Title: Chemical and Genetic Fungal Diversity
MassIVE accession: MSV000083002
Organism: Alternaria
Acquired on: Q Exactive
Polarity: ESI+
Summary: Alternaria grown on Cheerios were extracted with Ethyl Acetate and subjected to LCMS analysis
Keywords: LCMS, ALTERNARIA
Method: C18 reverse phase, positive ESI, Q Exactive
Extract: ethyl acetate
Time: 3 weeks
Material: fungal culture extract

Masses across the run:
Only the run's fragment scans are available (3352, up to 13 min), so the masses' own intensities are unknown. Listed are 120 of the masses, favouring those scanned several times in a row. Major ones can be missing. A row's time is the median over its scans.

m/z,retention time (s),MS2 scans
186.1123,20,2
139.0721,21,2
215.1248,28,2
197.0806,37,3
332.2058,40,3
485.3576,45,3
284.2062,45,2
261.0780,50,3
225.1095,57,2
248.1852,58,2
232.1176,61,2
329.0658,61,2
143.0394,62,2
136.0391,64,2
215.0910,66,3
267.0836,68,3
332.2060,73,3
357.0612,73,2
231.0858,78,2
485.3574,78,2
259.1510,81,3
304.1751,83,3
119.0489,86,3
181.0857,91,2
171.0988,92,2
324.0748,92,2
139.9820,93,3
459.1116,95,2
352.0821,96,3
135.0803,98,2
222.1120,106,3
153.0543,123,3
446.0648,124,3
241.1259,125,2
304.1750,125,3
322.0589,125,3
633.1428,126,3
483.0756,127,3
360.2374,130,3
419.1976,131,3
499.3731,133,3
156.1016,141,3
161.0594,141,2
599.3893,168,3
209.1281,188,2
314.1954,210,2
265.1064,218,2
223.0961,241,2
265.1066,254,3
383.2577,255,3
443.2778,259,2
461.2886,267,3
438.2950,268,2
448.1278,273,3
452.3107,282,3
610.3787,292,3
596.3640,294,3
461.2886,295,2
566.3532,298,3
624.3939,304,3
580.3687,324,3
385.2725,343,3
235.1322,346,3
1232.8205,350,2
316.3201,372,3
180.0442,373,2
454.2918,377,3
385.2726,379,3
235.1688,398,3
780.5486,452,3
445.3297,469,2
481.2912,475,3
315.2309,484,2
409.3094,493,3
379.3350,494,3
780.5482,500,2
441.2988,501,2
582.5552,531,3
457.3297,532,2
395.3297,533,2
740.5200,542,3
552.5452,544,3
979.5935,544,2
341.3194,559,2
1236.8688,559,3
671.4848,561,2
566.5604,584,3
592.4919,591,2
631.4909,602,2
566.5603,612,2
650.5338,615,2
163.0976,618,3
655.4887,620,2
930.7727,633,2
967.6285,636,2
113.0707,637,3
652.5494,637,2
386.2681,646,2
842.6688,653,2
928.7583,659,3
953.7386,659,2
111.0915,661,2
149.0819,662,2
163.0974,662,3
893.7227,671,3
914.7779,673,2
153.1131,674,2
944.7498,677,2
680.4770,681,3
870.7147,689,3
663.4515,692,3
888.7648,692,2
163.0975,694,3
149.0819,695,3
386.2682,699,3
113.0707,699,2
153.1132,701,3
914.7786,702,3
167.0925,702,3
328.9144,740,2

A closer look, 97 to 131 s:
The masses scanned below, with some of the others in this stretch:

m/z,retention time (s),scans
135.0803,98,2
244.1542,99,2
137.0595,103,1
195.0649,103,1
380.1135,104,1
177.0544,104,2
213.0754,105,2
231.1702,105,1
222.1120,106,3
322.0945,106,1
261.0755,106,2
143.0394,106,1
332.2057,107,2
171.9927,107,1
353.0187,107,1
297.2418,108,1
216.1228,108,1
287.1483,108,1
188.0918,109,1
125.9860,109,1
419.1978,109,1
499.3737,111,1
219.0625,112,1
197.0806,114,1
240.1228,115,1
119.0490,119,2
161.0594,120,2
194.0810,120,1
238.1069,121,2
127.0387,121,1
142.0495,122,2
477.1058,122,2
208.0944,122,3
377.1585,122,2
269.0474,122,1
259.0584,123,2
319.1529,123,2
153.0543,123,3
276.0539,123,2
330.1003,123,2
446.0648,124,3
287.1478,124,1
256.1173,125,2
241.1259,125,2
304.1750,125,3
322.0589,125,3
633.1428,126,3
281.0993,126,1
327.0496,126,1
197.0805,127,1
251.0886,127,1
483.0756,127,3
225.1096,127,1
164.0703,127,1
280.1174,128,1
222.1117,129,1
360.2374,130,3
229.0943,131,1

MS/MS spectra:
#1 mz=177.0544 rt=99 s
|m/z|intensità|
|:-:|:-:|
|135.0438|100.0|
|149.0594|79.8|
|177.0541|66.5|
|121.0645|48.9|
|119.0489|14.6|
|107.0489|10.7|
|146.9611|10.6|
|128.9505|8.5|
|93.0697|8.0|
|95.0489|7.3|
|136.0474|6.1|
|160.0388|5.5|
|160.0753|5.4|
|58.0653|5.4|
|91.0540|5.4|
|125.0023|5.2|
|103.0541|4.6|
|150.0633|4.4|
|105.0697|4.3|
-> Level 3: related to the [M+H-H2O]+ ion of 3-(2-hydroxyphenyl)propanoate, O=C(O)CCc1ccccc1O, with +CO (+27.9949 Da). (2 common, 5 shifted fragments) Ion formula C10H9O3+. The link is tentative.
Annotated peaks:
  177.0541 C10H9O3+ (precursor)
  149.0594 C9H9O2+
  135.0438 C8H7O2+
  121.0645 C8H9O+
  119.0489 C8H7O+
  107.0489 C7H7O+
  103.0541 C8H7+
  95.0489 C6H7O+
  93.0697 C7H9+
  91.0540 C7H7+

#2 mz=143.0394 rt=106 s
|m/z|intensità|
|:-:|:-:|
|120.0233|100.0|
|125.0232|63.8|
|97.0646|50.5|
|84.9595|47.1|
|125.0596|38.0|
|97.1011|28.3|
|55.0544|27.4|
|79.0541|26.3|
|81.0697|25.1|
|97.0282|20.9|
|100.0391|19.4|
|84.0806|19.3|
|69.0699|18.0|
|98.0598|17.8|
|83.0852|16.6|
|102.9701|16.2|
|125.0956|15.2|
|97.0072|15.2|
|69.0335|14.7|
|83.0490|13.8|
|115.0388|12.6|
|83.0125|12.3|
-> By mass alone: 98.0598 C5H8NO+, 97.0646 C6H9O+, 83.0490 C5H7O+, 81.0697 C6H9+, 79.0541 C6H7+, 69.0699 C5H9+, 69.0335 C4H5O+.

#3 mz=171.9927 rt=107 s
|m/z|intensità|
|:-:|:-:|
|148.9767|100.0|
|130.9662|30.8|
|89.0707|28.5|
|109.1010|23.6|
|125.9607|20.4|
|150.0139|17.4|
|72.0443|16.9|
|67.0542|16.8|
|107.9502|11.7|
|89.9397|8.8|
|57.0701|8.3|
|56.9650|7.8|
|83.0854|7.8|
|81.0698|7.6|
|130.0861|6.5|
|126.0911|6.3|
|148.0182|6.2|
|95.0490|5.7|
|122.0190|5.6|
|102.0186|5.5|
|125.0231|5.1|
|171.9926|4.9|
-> Reads as iron adduct ion (FeC4H8N2O2+).

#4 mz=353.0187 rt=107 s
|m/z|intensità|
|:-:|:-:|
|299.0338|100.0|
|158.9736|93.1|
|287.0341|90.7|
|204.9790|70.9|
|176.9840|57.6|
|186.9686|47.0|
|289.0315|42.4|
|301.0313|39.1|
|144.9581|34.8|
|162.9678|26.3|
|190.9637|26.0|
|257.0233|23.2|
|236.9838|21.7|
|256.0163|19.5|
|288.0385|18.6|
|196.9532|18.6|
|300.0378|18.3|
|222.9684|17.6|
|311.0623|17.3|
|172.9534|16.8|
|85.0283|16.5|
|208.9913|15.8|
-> Reads as iron adduct ion (FeC13H15NO7+).

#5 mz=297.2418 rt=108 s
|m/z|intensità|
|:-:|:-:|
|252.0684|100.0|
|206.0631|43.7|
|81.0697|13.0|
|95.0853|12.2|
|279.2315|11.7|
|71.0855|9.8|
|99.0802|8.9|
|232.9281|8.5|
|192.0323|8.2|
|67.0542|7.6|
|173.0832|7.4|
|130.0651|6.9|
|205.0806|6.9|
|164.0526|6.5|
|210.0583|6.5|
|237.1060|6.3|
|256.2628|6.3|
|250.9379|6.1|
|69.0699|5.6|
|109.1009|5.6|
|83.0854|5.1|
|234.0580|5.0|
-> The ion is C18H33O3+. A better scan would help confirm this. Some main peaks are unassigned, so the spectrum may be mixed.

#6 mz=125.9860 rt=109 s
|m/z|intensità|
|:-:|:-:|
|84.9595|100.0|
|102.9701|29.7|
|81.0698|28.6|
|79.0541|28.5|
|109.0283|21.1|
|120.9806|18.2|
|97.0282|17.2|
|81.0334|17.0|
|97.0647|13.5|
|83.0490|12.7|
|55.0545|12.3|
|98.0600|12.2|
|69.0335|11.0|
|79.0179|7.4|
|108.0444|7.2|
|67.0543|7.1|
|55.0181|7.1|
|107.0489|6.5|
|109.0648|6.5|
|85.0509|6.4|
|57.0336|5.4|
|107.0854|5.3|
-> By mass alone: 79.0179 C5H3O+.

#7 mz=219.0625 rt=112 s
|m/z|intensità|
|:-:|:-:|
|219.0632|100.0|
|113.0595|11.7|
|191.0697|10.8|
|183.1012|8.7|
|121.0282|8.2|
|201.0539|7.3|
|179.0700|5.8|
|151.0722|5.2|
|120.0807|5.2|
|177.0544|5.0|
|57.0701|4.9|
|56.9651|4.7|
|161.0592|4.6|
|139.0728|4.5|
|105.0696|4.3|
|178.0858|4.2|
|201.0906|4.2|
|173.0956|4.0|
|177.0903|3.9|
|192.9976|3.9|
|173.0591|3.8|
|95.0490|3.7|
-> By mass alone: 113.0595 C6H9O2+, 105.0696 C8H9+, 95.0490 C6H7O+, 57.0701 C4H9+.

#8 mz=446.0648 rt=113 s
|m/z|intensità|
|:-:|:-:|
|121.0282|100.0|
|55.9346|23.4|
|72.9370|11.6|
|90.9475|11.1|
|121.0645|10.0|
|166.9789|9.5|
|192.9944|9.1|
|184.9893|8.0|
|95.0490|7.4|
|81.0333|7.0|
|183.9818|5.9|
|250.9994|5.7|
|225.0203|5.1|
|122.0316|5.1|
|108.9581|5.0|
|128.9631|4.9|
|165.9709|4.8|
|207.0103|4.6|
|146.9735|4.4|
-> By mass alone: 121.0645 C8H9O+, 95.0490 C6H7O+, 81.0333 C5H5O+. Tentative formulas, best first: C19H16N3O8S+ 0.15.

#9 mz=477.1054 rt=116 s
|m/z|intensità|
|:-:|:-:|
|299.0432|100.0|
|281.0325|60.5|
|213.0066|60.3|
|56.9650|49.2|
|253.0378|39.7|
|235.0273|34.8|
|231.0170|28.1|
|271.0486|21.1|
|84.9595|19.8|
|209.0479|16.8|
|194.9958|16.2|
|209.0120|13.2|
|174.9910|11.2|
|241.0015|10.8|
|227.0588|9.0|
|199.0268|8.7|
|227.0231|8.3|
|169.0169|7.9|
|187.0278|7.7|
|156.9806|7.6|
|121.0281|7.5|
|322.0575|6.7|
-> Likely metal adduct ion.

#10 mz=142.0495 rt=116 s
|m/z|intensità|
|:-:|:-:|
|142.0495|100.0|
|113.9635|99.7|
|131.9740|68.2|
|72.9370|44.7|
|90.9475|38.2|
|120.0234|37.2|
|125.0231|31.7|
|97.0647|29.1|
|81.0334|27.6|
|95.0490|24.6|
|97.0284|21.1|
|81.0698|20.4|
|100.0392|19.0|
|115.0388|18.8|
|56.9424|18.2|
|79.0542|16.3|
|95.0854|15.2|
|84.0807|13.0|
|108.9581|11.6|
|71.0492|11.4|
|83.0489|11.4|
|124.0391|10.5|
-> The ion is C6H8NO3+. A better scan would help confirm this. Some main peaks are unassigned, so the spectrum may be mixed.

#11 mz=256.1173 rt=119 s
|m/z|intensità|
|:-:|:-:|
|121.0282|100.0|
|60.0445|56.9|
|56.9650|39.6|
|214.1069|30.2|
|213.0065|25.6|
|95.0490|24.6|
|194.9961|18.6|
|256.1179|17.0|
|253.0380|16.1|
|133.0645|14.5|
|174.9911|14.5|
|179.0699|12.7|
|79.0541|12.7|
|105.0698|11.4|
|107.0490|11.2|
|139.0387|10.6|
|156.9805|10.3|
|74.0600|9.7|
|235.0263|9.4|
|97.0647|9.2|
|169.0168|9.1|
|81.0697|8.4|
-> Best ion formula, uncertain: C12H18NO5+.
Annotated peaks:
  256.1179 C12H18NO5+ (precursor)
  214.1069 C10H16NO4+
  179.0699 C10H11O3+
  139.0387 C7H7O3+
  133.0645 C9H9O+
  121.0282 C7H5O2+
  107.0490 C7H7O+
  105.0698 C8H9+
  97.0647 C6H9O+
  95.0490 C6H7O+
  81.0697 C6H9+
  79.0541 C6H7+
  74.0600 C3H8NO+
  60.0445 C2H6NO+

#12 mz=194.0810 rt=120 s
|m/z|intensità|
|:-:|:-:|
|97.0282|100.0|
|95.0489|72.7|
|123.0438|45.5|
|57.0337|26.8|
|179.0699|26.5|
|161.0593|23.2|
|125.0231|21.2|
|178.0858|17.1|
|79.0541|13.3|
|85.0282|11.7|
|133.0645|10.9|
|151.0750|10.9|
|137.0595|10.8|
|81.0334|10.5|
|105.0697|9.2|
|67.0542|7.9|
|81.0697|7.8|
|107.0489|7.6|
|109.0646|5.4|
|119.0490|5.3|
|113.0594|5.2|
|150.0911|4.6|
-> The ion is C10H12NO3+. A better scan would help confirm this.
Annotated peaks:
  151.0750 C9H11O2+
  150.0911 C9H12NO+
  137.0595 C8H9O2+
  133.0645 C9H9O+
  125.0231 C6H5O3+
  123.0438 C7H7O2+
  119.0490 C8H7O+
  113.0594 C6H9O2+
  109.0646 C7H9O+
  107.0489 C7H7O+
  105.0697 C8H9+
  97.0282 C5H5O2+
  95.0489 C6H7O+
  85.0282 C4H5O2+
  81.0697 C6H9+
  81.0334 C5H5O+
  79.0541 C6H7+
  67.0542 C5H7+
  57.0337 C3H5O+

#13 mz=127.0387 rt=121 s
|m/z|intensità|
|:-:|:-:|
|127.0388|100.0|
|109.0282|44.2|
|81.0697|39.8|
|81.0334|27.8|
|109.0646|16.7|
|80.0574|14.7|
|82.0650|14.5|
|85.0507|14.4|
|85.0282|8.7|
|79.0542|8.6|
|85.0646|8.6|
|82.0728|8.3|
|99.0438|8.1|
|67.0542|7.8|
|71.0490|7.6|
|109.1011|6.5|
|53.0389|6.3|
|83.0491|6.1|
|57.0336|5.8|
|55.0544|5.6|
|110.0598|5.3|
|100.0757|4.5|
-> Mass differences fit H2O to 109.0282, CO to 99.0438, C2H2O to 85.0282, CH2O2 to 81.0334. By mass alone: 109.0282 C6H5O2+, 99.0438 C5H7O2+, 85.0282 C4H5O2+, 83.0491 C5H7O+, 81.0334 C5H5O+, 79.0542 C6H7+, 71.0490 C4H7O+, 67.0542 C5H7+, 57.0336 C3H5O+, 55.0544 C4H7+, 53.0389 C4H5+.

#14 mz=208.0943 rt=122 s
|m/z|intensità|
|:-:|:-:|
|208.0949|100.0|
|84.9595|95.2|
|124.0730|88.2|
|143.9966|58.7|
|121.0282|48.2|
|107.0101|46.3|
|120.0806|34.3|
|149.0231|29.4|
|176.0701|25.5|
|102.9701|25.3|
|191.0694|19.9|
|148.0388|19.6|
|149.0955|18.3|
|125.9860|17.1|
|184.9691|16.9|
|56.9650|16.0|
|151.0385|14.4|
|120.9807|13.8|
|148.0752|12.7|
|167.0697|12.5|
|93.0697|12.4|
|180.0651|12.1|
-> Best ion formula, uncertain: C9H15NNaO3+. This ion alone may not settle the call.

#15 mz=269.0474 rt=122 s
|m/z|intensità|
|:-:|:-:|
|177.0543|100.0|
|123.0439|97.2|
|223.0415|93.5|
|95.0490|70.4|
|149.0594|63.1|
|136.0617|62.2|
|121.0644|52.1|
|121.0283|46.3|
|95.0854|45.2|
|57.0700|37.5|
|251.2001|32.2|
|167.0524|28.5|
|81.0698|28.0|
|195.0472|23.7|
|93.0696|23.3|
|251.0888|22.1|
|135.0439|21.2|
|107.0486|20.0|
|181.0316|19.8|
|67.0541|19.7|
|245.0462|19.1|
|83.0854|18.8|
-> The ion is C12H13O5S+.
Annotated peaks:
  223.0415 C11H11O3S+
  195.0472 C10H11O2S+
  181.0316 C9H9O2S+
  177.0543 C10H9O3+
  167.0524 C9H11OS+
  149.0594 C9H9O2+
  135.0439 C8H7O2+
  123.0439 C7H7O2+
  121.0644 C8H9O+
  121.0283 C7H5O2+
  107.0486 C7H7O+
  95.0490 C6H7O+
  93.0696 C7H9+
  81.0698 C6H9+
  67.0541 C5H7+
  57.0700 C4H9+

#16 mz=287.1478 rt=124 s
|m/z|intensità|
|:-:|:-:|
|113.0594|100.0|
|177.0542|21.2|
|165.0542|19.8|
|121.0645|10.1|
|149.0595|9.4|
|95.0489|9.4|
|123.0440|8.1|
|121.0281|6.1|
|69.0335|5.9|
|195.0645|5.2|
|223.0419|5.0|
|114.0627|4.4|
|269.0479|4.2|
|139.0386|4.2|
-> [M+H]+ of C14H22O6; best candidate, uncertain: C=C(C)C(=O)OCCOCCOCCOC(=O)C(=C)C. Class: Carboxylic acids and derivatives.
Annotated peaks:
  149.0595 C9H9O2+
  139.0386 C7H7O3+
  123.0440 C7H7O2+
  121.0645 C8H9O+
  121.0281 C7H5O2+
  113.0594 C6H9O2+
  95.0489 C6H7O+
  69.0335 C4H5O+
Structure candidates for C14H22O6 [M+H]+, most likely first:
  C=C(C)C(=O)OCCOCCOCCOC(=O)C(=C)C 0.64
  none of these 0.36

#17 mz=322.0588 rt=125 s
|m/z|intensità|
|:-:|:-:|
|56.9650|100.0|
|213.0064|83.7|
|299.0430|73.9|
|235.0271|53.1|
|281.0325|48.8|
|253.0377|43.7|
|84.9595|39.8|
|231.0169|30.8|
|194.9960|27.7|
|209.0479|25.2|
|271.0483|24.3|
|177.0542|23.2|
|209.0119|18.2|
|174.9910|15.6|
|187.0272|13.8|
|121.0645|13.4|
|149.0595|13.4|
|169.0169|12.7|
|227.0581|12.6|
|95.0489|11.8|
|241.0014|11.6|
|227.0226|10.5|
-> Reads as calcium adduct ion (CaC13H16NO6+).

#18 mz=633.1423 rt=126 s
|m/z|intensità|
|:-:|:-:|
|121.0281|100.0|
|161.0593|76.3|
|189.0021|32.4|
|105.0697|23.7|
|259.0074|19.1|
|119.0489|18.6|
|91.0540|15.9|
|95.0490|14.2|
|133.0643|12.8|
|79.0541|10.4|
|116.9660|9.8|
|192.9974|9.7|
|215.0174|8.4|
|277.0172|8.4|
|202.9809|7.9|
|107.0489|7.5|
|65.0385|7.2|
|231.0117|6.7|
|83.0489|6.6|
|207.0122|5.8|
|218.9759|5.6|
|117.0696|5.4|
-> By mass alone: 117.0696 C9H9+, 107.0489 C7H7O+, 105.0697 C8H9+, 95.0490 C6H7O+, 91.0540 C7H7+, 83.0489 C5H7O+, 79.0541 C6H7+, 65.0385 C5H5+.

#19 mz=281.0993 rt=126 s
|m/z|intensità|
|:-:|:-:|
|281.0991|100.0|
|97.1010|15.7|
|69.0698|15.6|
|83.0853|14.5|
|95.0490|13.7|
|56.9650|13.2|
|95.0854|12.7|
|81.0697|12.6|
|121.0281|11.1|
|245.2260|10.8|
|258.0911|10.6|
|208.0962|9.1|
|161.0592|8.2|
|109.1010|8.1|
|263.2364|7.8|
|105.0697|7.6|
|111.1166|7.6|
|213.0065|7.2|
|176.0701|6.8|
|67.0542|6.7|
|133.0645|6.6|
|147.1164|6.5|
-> Ion C12H18NaO6+, likely [M+Na]+ of C12H18O6; structure open.
Annotated peaks:
  281.0991 C12H18NaO6+ (precursor)
  161.0592 C10H9O2+
  133.0645 C9H9O+
  121.0281 C7H5O2+
  111.1166 C8H15+
  109.1010 C8H13+
  105.0697 C8H9+
  97.1010 C7H13+
  95.0854 C7H11+
  95.0490 C6H7O+
  83.0853 C6H11+
  81.0697 C6H9+
  69.0698 C5H9+
  67.0542 C5H7+

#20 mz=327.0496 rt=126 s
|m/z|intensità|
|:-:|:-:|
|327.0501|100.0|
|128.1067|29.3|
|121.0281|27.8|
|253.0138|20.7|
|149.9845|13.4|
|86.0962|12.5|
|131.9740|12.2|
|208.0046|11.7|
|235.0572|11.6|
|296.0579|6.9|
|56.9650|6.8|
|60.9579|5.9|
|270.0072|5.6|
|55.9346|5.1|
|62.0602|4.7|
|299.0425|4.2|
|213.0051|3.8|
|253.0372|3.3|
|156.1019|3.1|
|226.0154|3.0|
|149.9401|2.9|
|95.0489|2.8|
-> By mass alone: 95.0489 C6H7O+, 86.0962 C5H12N+, 62.0602 C2H8NO+.

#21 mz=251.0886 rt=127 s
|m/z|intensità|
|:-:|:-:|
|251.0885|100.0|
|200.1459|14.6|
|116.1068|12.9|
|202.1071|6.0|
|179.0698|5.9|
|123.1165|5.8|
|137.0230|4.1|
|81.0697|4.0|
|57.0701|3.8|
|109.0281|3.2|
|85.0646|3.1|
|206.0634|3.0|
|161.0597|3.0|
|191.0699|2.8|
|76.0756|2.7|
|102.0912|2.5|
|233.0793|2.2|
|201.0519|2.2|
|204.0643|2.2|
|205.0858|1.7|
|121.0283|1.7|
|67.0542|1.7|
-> The ion is C11H16NaO5+. A better scan would help confirm this.

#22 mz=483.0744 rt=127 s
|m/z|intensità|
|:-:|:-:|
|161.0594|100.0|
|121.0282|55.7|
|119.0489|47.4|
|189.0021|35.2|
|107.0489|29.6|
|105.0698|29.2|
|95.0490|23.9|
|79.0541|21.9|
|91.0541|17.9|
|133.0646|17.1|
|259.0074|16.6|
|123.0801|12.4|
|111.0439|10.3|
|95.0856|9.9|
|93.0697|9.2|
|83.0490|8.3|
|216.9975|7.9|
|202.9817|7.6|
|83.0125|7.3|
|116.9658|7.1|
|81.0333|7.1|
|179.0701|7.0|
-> By mass alone: 123.0801 C8H11O+, 111.0439 C6H7O2+, 107.0489 C7H7O+, 105.0698 C8H9+, 95.0856 C7H11+, 95.0490 C6H7O+, 93.0697 C7H9+, 91.0541 C7H7+, 83.0490 C5H7O+, 83.0125 C4H3O2+, 81.0333 C5H5O+, 79.0541 C6H7+. Tentative formulas, best first: C20H19O14+ 0.40; C14H20N4O13P+ 0.12.

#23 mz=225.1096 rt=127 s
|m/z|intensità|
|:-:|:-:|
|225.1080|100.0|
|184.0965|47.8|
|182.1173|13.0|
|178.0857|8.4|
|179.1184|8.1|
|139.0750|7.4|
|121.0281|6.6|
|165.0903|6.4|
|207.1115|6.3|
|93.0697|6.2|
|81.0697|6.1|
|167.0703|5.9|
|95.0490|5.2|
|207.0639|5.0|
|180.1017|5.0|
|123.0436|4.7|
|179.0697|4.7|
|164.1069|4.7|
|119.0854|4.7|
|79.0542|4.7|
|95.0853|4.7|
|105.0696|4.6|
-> Best ion formula, uncertain: C10H18NaO4+. This ion alone may not settle the call.

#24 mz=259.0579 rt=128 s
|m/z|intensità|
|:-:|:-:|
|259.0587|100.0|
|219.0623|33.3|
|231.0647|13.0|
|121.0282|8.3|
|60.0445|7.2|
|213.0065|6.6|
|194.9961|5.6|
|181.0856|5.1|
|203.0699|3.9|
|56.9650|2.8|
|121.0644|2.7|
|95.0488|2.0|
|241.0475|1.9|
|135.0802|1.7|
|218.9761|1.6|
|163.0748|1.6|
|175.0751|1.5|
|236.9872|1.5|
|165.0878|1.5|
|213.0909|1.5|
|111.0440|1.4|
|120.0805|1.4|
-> By mass alone: 135.0802 C9H11O+, 121.0644 C8H9O+, 95.0488 C6H7O+, 60.0445 C2H6NO+.

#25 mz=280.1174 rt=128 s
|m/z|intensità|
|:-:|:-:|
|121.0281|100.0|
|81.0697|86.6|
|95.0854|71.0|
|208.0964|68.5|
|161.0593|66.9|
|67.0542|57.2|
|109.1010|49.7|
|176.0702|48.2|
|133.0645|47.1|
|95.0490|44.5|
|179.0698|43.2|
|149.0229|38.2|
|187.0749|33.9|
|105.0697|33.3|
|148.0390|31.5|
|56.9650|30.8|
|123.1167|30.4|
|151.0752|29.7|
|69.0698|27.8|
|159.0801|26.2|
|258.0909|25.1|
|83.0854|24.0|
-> Ion C14H18NO5+, likely [M+H]+ of C14H17NO5; structure open.
Annotated peaks:
  208.0964 C11H14NO3+
  187.0749 C12H11O2+
  179.0698 C10H11O3+
  176.0702 C10H10NO2+
  161.0593 C10H9O2+
  159.0801 C11H11O+
  151.0752 C9H11O2+
  149.0229 C8H5O3+
  148.0390 C8H6NO2+
  133.0645 C9H9O+
  123.1167 C9H15+
  121.0281 C7H5O2+
  109.1010 C8H13+
  105.0697 C8H9+
  95.0854 C7H11+
  95.0490 C6H7O+
  83.0854 C6H11+
  81.0697 C6H9+
  69.0698 C5H9+
  67.0542 C5H7+
Structure candidates for C14H17NO5 [M+H]+, most likely first:
  C=C1C(O)C2(C(=O)N1OC)C(=CCC)C=CC(=O)C2O 0.43
  CCC=C1C=CC(=O)C(O)C12C(=O)N(OC)C1(C)OC21 0.07
  none of these 0.50

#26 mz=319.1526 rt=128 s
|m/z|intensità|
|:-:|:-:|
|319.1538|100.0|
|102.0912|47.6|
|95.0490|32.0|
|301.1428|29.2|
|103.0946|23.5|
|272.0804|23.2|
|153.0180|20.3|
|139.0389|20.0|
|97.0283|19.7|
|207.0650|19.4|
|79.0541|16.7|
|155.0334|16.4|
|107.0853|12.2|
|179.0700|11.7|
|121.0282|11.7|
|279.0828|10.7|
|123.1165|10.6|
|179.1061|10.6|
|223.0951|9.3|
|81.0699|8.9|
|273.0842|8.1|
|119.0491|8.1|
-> Best ion formula, uncertain: C18H23O5+.
Annotated peaks:
  319.1538 C18H23O5+ (precursor)
  301.1428 C18H21O4+
  223.0951 C12H15O4+
  207.0650 C11H11O4+
  179.1061 C11H15O2+
  179.0700 C10H11O3+
  155.0334 C7H7O4+
  153.0180 C7H5O4+
  139.0389 C7H7O3+
  123.1165 C9H15+
  121.0282 C7H5O2+
  119.0491 C8H7O+
  107.0853 C8H11+
  97.0283 C5H5O2+
  95.0490 C6H7O+
  81.0699 C6H9+
  79.0541 C6H7+

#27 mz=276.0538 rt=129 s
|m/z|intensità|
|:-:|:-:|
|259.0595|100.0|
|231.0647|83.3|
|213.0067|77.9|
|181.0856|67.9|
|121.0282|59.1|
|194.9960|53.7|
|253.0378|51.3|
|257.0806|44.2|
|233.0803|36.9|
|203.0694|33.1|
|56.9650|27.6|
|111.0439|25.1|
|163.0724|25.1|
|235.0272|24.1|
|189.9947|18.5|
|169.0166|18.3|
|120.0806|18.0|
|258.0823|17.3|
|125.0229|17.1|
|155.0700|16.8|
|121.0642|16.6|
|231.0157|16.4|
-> Likely metal adduct ion.

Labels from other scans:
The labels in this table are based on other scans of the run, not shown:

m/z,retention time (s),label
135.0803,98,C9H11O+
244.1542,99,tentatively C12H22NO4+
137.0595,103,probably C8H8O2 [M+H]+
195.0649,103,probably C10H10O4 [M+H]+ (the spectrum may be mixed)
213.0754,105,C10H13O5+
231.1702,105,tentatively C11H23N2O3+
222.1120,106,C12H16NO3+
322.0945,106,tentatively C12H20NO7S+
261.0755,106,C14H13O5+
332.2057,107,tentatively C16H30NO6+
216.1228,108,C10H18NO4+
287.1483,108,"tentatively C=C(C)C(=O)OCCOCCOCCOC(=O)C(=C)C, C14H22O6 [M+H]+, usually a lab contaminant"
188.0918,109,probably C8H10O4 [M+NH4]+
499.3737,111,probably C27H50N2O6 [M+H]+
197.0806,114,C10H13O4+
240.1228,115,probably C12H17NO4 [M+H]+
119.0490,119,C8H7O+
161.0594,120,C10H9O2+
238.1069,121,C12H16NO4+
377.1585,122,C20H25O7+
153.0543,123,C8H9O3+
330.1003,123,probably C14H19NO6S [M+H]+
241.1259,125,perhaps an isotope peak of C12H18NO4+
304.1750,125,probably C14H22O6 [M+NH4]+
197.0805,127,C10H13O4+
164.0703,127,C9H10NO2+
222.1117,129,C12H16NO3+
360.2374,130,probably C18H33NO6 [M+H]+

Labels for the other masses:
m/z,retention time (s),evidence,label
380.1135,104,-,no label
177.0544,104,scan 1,C10H9O3+
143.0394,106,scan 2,no label
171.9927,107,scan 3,probably an iron adduct ion
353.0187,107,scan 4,probably an iron adduct ion
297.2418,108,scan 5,probably C18H33O3+ (the spectrum may be mixed)
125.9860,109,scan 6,no label
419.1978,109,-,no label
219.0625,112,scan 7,no label
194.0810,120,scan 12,probably C10H12NO3+
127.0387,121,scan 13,no label
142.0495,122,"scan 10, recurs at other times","probably C6H8NO3+ (the spectrum may be mixed) (perhaps background, or a peak's tail)"
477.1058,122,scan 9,probably a metal adduct ion
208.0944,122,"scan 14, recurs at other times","tentatively C9H15NNaO3+ (perhaps background, or a peak's tail)"
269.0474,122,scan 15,C12H13O5S+
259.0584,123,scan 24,no label
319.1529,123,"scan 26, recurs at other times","tentatively C18H23O5+ (perhaps background, or a peak's tail)"
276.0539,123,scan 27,probably a metal adduct ion
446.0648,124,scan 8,no label
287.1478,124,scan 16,"tentatively C=C(C)C(=O)OCCOCCOCCOC(=O)C(=C)C, C14H22O6 [M+H]+, usually a lab contaminant"
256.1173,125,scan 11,tentatively C12H18NO5+
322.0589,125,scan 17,probably a calcium adduct ion
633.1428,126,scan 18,no label
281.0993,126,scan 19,probably C12H18O6 [M+Na]+
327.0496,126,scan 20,no label
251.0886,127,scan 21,probably C11H16NaO5+
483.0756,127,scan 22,no label
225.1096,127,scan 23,tentatively C10H18NaO4+
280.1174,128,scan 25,probably C14H17NO5 [M+H]+
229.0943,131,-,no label